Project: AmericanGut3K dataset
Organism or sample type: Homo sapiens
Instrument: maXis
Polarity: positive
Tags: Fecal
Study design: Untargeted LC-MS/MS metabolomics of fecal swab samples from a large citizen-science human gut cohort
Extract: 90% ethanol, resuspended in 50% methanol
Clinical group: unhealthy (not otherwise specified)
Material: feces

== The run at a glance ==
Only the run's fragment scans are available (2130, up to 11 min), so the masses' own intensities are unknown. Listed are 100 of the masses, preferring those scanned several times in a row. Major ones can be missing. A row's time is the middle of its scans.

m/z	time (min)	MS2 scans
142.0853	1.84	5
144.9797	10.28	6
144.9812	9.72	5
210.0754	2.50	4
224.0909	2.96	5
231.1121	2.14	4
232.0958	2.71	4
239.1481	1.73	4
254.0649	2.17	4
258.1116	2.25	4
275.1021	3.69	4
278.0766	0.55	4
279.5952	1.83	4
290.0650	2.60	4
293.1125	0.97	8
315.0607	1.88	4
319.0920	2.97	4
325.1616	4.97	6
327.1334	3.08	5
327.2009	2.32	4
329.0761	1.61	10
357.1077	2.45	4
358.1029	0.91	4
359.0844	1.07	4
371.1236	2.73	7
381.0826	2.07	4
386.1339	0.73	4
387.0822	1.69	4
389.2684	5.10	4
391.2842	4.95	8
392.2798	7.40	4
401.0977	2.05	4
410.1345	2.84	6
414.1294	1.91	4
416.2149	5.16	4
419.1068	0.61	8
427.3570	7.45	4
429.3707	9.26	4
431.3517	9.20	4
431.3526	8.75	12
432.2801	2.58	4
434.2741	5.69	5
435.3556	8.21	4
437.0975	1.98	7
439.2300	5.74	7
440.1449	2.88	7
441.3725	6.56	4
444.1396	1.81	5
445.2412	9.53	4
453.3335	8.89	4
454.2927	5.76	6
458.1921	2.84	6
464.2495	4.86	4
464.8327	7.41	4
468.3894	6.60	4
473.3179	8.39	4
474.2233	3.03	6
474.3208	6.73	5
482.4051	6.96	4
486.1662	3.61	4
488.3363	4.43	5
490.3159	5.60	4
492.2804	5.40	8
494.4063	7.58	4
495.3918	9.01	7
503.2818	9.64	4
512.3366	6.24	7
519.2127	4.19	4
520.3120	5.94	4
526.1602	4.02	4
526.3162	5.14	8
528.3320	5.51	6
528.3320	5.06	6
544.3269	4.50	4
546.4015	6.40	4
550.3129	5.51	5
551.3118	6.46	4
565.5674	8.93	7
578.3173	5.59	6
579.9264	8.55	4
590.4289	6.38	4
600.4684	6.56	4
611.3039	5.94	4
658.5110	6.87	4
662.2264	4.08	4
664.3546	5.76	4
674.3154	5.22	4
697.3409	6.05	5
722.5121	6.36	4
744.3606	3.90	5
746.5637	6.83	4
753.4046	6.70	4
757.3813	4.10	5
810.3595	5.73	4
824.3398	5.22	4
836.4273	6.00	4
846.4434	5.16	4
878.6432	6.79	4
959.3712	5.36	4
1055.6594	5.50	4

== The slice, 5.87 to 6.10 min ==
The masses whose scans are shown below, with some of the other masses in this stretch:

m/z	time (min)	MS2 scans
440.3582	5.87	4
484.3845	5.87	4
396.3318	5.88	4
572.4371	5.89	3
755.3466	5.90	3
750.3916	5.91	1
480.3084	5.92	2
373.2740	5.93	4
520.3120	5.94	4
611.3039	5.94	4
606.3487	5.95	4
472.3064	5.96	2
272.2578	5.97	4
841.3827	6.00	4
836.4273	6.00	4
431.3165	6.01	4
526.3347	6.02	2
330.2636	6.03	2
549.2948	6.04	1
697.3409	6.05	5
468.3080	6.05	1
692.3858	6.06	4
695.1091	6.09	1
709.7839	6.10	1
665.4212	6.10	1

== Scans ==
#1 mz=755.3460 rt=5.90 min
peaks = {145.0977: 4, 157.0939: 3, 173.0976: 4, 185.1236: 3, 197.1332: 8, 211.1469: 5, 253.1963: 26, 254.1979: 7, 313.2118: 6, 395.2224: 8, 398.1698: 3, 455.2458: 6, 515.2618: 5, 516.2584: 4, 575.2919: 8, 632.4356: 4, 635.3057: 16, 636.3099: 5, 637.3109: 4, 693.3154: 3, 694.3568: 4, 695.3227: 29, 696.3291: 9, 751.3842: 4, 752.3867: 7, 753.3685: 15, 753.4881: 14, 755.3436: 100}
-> Best ion formula, uncertain: C35H56NaO16+. Estimated probability 0.54.
Peak formulas, by exact mass:
  m/z 755.3436 C35H56NaO16+ (precursor)
  m/z 696.3291 C33H53NaO14+•
  m/z 695.3227 C33H52NaO14+ loss of C2H4O2
  m/z 575.2919 C24H47O15+
  m/z 516.2584 C25H40O11+•
  m/z 515.2618 C27H40NaO8+
  m/z 455.2458 C20H39O11+
  m/z 395.2224 C25H31O4+
  m/z 313.2118 C19H30NaO2+
  m/z 211.1469 C16H19+
  m/z 197.1332 C15H17+

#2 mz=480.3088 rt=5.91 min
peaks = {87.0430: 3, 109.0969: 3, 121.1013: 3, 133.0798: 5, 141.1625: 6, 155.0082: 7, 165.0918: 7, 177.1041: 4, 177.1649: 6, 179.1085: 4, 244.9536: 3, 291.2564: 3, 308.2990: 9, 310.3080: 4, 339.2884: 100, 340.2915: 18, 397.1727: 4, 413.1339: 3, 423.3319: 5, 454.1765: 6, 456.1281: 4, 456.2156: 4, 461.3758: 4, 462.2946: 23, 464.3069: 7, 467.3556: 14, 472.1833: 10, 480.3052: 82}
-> Fragments are those of a lysophosphatidylethanolamine. Mass fits LPE 18:1, C23H46NO7P, as [M+H]+.
Peak formulas, by exact mass:
  m/z 480.3052 C23H47NO7P+ (precursor)
  m/z 462.2946 C23H45NO6P+ loss of H2O
  m/z 339.2884 C21H39O3+
  m/z 141.1625 C10H21+

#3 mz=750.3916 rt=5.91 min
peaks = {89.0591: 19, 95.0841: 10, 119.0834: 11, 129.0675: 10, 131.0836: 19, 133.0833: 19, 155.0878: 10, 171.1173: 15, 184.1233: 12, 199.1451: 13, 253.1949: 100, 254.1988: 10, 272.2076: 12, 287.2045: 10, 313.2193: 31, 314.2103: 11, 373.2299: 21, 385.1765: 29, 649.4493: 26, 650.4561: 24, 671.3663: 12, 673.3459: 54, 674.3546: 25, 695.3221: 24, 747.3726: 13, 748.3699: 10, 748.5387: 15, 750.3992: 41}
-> Best ion formula, uncertain: C35H60NO16+. A better scan would help confirm this. Estimated probability 0.80.
Peak formulas, by exact mass:
  m/z 674.3546 C29H56NO16+ loss of C6H4
  m/z 673.3459 C33H53O14+ loss of C2H7NO2
  m/z 671.3663 C34H55O13+ loss of CH5NO3
  m/z 385.1765 C26H25O3+
  m/z 314.2103 C20H28NO2+
  m/z 253.1949 C19H25+
  m/z 184.1233 C14H16+•
  m/z 171.1173 C13H15+
  m/z 89.0591 C4H9O2+

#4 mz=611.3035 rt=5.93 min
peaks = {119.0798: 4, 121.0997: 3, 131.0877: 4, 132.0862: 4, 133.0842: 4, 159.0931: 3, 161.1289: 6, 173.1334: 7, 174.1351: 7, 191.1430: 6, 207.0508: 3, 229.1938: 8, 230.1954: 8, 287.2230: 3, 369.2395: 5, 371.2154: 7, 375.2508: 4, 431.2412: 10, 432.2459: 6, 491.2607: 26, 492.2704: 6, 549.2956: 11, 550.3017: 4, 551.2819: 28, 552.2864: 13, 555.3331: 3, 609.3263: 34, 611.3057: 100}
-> Best ion formula, uncertain: C29H48NaO12+. A better scan would help confirm this. Estimated probability 0.81.
Peak formulas, by exact mass:
  m/z 611.3057 C29H48NaO12+ (precursor)
  m/z 551.2819 C27H44NaO10+ loss of C2H4O2
  m/z 432.2459 C23H37NaO6+•
  m/z 431.2412 C23H36NaO6+
  m/z 369.2395 C22H34NaO3+
  m/z 287.2230 C16H31O4+
  m/z 229.1938 C17H25+
  m/z 207.0508 C7H11O7+
  m/z 191.1430 C13H19O+

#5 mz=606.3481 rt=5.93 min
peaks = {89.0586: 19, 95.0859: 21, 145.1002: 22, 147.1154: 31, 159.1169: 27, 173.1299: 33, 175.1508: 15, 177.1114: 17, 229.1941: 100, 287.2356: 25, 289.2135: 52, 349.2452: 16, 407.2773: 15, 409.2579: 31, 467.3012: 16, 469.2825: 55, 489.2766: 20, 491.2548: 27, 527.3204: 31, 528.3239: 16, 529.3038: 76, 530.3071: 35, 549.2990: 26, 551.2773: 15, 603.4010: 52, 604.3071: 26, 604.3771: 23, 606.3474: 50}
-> Best ion formula, uncertain: C29H52NO12+. A better scan would help confirm this.

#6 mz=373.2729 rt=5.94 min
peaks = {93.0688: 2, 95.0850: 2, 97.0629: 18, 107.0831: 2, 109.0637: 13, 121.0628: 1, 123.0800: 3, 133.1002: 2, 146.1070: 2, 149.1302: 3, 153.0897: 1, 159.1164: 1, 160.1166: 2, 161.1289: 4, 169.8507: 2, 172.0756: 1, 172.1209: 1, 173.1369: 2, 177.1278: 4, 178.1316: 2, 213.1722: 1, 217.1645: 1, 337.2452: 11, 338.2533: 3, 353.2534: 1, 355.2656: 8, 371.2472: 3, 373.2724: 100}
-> The ion is C24H37O3+.

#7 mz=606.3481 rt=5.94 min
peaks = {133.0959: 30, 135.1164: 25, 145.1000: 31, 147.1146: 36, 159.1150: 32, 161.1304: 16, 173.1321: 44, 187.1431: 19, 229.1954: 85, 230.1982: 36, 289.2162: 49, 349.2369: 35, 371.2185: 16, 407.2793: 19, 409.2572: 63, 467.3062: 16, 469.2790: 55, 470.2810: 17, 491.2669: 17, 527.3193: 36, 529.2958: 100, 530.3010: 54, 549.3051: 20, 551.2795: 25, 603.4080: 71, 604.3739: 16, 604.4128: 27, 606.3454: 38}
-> Best ion formula, uncertain: C29H52NO12+. A better scan would help confirm this.

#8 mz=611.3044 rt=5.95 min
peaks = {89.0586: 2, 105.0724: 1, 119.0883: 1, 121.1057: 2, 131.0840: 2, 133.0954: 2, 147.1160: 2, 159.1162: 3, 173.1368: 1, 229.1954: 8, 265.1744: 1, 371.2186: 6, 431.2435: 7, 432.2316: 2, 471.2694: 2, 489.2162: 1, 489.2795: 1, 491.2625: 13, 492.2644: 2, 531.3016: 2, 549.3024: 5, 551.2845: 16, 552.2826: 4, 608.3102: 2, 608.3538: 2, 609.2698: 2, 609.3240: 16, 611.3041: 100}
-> Best ion formula, uncertain: C29H48NaO12+. A better scan would help confirm this. Estimated probability 0.88.
Peak formulas, by exact mass:
  m/z 611.3041 C29H48NaO12+ (precursor)
  m/z 549.3024 C28H46NaO9+ loss of CH2O3
  m/z 489.2795 C26H42NaO7+
  m/z 471.2694 C26H40NaO6+
  m/z 371.2186 C21H32NaO4+
  m/z 229.1954 C17H25+
  m/z 159.1162 C12H15+
  m/z 147.1160 C11H15+
  m/z 89.0586 C4H9O2+

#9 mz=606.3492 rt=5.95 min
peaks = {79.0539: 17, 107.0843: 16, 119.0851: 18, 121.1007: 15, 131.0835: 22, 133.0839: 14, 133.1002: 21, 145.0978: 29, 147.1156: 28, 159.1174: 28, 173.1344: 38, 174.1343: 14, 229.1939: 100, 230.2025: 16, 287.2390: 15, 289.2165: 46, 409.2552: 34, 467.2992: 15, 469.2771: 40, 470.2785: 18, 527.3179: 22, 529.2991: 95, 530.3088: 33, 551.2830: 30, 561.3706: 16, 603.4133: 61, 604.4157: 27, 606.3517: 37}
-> Best ion formula, uncertain: C29H52NO12+. A better scan would help confirm this. Estimated probability 0.81.
Peak formulas, by exact mass:
  m/z 606.3517 C29H52NO12+ (precursor)
  m/z 530.3088 C27H46O10+•
  m/z 529.2991 C27H45O10+ loss of C2H7NO2
  m/z 527.3179 C28H47O9+ loss of CH5NO3
  m/z 469.2771 C25H41O8+
  m/z 467.2992 C26H43O7+
  m/z 409.2552 C23H37O6+
  m/z 289.2165 C19H29O2+
  m/z 230.2025 C17H26+•
  m/z 229.1939 C17H25+
  m/z 159.1174 C12H15+
  m/z 147.1156 C11H15+
  m/z 133.1002 C10H13+
  m/z 121.1007 C9H13+
  m/z 119.0851 C9H11+
  m/z 107.0843 C8H11+
  m/z 79.0539 C6H7+

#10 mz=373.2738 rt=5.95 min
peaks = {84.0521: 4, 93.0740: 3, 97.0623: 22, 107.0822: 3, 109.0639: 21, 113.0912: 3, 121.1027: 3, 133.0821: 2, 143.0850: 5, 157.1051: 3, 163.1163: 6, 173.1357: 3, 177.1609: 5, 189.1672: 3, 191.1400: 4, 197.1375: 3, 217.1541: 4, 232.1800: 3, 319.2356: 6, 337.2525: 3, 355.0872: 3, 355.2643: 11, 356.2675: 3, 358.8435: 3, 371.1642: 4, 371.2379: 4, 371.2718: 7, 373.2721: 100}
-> The ion is C24H37O3+.

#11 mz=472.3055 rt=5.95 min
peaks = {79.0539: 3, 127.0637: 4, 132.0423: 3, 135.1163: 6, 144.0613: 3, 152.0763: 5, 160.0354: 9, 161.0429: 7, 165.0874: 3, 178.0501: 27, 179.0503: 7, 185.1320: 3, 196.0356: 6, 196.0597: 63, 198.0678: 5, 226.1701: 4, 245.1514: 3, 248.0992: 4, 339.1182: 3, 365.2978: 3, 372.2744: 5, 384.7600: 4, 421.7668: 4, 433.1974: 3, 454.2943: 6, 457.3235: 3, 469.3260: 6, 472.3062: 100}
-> Best ion formula, uncertain: C28H42NO5+. Estimated probability 0.79.
Peak formulas, by exact mass:
  m/z 472.3062 C28H42NO5+ (precursor)
  m/z 454.2943 C28H40NO4+ loss of H2O
  m/z 372.2744 C20H38NO5+
  m/z 196.0597 C9H10NO4+
  m/z 185.1320 C14H17+
  m/z 178.0501 C9H8NO3+
  m/z 135.1163 C10H15+
  m/z 79.0539 C6H7+

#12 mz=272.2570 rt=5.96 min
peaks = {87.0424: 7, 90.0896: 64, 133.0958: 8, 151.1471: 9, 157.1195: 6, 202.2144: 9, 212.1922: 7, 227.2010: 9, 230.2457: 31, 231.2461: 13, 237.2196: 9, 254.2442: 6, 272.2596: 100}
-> Best ion formula, uncertain: C16H34NO2+. A better scan would help confirm this.

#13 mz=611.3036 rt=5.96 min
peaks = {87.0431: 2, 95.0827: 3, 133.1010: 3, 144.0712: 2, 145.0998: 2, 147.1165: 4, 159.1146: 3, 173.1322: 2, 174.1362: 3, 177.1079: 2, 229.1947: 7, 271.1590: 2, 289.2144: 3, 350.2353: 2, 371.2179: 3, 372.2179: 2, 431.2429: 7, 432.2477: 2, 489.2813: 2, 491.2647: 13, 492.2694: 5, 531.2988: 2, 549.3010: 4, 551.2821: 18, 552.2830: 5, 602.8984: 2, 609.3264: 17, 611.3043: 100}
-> Best ion formula, uncertain: C29H48NaO12+. A better scan would help confirm this. Estimated probability 0.81.
Peak formulas, by exact mass:
  m/z 611.3043 C29H48NaO12+ (precursor)
  m/z 551.2821 C27H44NaO10+ loss of C2H4O2
  m/z 549.3010 C28H46NaO9+ loss of CH2O3
  m/z 491.2647 C27H39O8+
  m/z 371.2179 C21H32NaO4+
  m/z 229.1947 C17H25+
  m/z 173.1322 C13H17+
  m/z 147.1165 C11H15+
  m/z 145.0998 C11H13+
  m/z 133.1010 C10H13+
  m/z 87.0431 C4H7O2+

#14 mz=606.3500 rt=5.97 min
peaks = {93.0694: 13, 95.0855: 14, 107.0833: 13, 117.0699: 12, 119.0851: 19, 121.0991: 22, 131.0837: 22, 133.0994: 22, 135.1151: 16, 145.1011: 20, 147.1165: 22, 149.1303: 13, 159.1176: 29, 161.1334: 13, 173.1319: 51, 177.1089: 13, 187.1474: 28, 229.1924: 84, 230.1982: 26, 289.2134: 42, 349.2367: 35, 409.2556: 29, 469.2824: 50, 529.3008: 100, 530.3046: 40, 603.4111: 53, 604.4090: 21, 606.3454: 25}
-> The ion is C29H52NO12+. A better scan would help confirm this. Estimated probability 0.91.
Peak formulas, by exact mass:
  m/z 606.3454 C29H52NO12+ (precursor)
  m/z 529.3008 C27H45O10+ loss of C2H7NO2
  m/z 469.2824 C28H39NO5+•
  m/z 409.2556 C23H37O6+
  m/z 349.2367 C21H33O4+
  m/z 187.1474 C14H19+
  m/z 173.1319 C13H17+
  m/z 147.1165 C11H15+
  m/z 145.1011 C11H13+
  m/z 119.0851 C9H11+
  m/z 117.0699 C9H9+
  m/z 95.0855 C7H11+
  m/z 93.0694 C7H9+

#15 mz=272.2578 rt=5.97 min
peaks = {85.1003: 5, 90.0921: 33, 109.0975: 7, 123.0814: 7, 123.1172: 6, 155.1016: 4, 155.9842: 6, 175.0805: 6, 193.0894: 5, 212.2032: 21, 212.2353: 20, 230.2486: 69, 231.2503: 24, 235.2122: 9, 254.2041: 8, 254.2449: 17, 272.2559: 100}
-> The ion is C16H34NO2+.

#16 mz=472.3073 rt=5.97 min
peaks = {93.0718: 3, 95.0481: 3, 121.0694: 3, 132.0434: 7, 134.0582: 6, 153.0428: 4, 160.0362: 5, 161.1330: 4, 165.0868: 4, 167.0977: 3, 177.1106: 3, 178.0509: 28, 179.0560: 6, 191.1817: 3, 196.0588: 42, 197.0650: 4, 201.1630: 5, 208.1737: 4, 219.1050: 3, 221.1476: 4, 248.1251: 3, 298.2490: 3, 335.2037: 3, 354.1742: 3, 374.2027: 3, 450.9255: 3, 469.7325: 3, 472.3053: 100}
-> Best ion formula, uncertain: C28H42NO5+. A better scan would help confirm this. Estimated probability 0.78.
Peak formulas, by exact mass:
  m/z 472.3053 C28H42NO5+ (precursor)
  m/z 201.1630 C15H21+
  m/z 196.0588 C9H10NO4+
  m/z 161.1330 C12H17+
  m/z 153.0428 C7H7NO3+•
  m/z 132.0434 C8H6NO+
  m/z 95.0481 C6H7O+

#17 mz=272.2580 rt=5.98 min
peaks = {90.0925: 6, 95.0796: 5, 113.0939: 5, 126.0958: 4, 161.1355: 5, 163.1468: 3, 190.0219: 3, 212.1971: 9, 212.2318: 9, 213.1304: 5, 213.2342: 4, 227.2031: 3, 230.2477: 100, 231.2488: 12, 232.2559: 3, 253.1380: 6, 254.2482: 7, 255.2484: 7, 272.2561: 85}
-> Ion C16H34NO2+, likely [M+H]+ of C16H33NO2; structure open. A better scan would help confirm this. Estimated probability 0.79.
Peak formulas, by exact mass:
  m/z 272.2561 C16H34NO2+ (precursor)
  m/z 254.2482 C16H32NO+ loss of H2O
  m/z 230.2477 C14H32NO+ loss of C2H2O

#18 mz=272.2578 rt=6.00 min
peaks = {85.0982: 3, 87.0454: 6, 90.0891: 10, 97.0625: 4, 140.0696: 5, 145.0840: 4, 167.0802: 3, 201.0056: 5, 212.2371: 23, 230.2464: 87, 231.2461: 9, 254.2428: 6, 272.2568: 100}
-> The ion is C16H34NO2+. A better scan would help confirm this. Estimated probability 0.94.
Peak formulas, by exact mass:
  m/z 272.2568 C16H34NO2+ (precursor)
  m/z 230.2464 C14H32NO+ loss of C2H2O
  m/z 212.2371 C14H30N+ loss of C2H4O2

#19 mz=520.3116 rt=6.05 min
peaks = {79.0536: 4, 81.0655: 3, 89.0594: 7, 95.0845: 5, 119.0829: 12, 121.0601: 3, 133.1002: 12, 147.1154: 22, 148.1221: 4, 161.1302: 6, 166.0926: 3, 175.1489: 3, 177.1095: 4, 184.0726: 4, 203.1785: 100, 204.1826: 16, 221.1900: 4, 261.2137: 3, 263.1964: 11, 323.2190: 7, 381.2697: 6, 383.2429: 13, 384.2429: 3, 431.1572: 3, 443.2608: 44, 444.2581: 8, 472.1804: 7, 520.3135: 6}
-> Best ion formula, uncertain: C25H46NO10+. Estimated probability 0.70.
Peak formulas, by exact mass:
  m/z 520.3135 C25H46NO10+ (precursor)
  m/z 444.2581 C22H38NO8+ loss of C3H8O2
  m/z 443.2608 C23H39O8+ loss of C2H7NO2
  m/z 383.2429 C21H35O6+
  m/z 323.2190 C19H31O4+
  m/z 221.1900 C15H25O+
  m/z 203.1785 C15H23+
  m/z 133.1002 C10H13+
  m/z 95.0845 C7H11+
  m/z 89.0594 C4H9O2+
  m/z 79.0536 C6H7+

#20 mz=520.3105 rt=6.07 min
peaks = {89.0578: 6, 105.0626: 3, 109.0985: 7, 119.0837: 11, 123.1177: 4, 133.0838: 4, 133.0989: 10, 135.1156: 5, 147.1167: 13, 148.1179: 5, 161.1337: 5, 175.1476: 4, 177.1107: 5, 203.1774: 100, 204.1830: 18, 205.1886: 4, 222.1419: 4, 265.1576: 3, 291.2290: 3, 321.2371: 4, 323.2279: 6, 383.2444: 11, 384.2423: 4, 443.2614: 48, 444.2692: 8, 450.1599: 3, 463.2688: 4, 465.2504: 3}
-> The ion is C25H46NO10+. A better scan would help confirm this.

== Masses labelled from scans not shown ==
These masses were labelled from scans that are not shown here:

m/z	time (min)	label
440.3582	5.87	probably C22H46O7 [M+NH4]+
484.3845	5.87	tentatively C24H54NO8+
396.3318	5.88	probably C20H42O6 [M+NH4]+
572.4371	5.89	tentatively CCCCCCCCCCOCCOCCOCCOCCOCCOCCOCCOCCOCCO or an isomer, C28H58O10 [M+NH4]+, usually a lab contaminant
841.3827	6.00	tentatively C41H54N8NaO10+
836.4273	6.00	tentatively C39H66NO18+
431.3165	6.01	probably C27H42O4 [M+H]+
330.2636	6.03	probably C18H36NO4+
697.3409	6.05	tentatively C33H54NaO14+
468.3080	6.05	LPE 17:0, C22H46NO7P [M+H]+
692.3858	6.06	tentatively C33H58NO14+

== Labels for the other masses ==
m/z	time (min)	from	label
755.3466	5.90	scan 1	tentatively C35H56NaO16+
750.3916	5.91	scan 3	tentatively C35H60NO16+
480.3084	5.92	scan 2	LPE 18:1, C23H46NO7P [M+H]+
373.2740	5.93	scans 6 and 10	probably C24H37O3+
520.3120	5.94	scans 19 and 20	tentatively C25H46NO10+
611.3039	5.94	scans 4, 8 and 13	tentatively C29H48NaO12+
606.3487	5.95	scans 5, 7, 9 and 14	tentatively C29H52NO12+
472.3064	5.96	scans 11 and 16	tentatively C28H42NO5+
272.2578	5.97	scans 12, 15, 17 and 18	probably C16H33NO2 [M+H]+
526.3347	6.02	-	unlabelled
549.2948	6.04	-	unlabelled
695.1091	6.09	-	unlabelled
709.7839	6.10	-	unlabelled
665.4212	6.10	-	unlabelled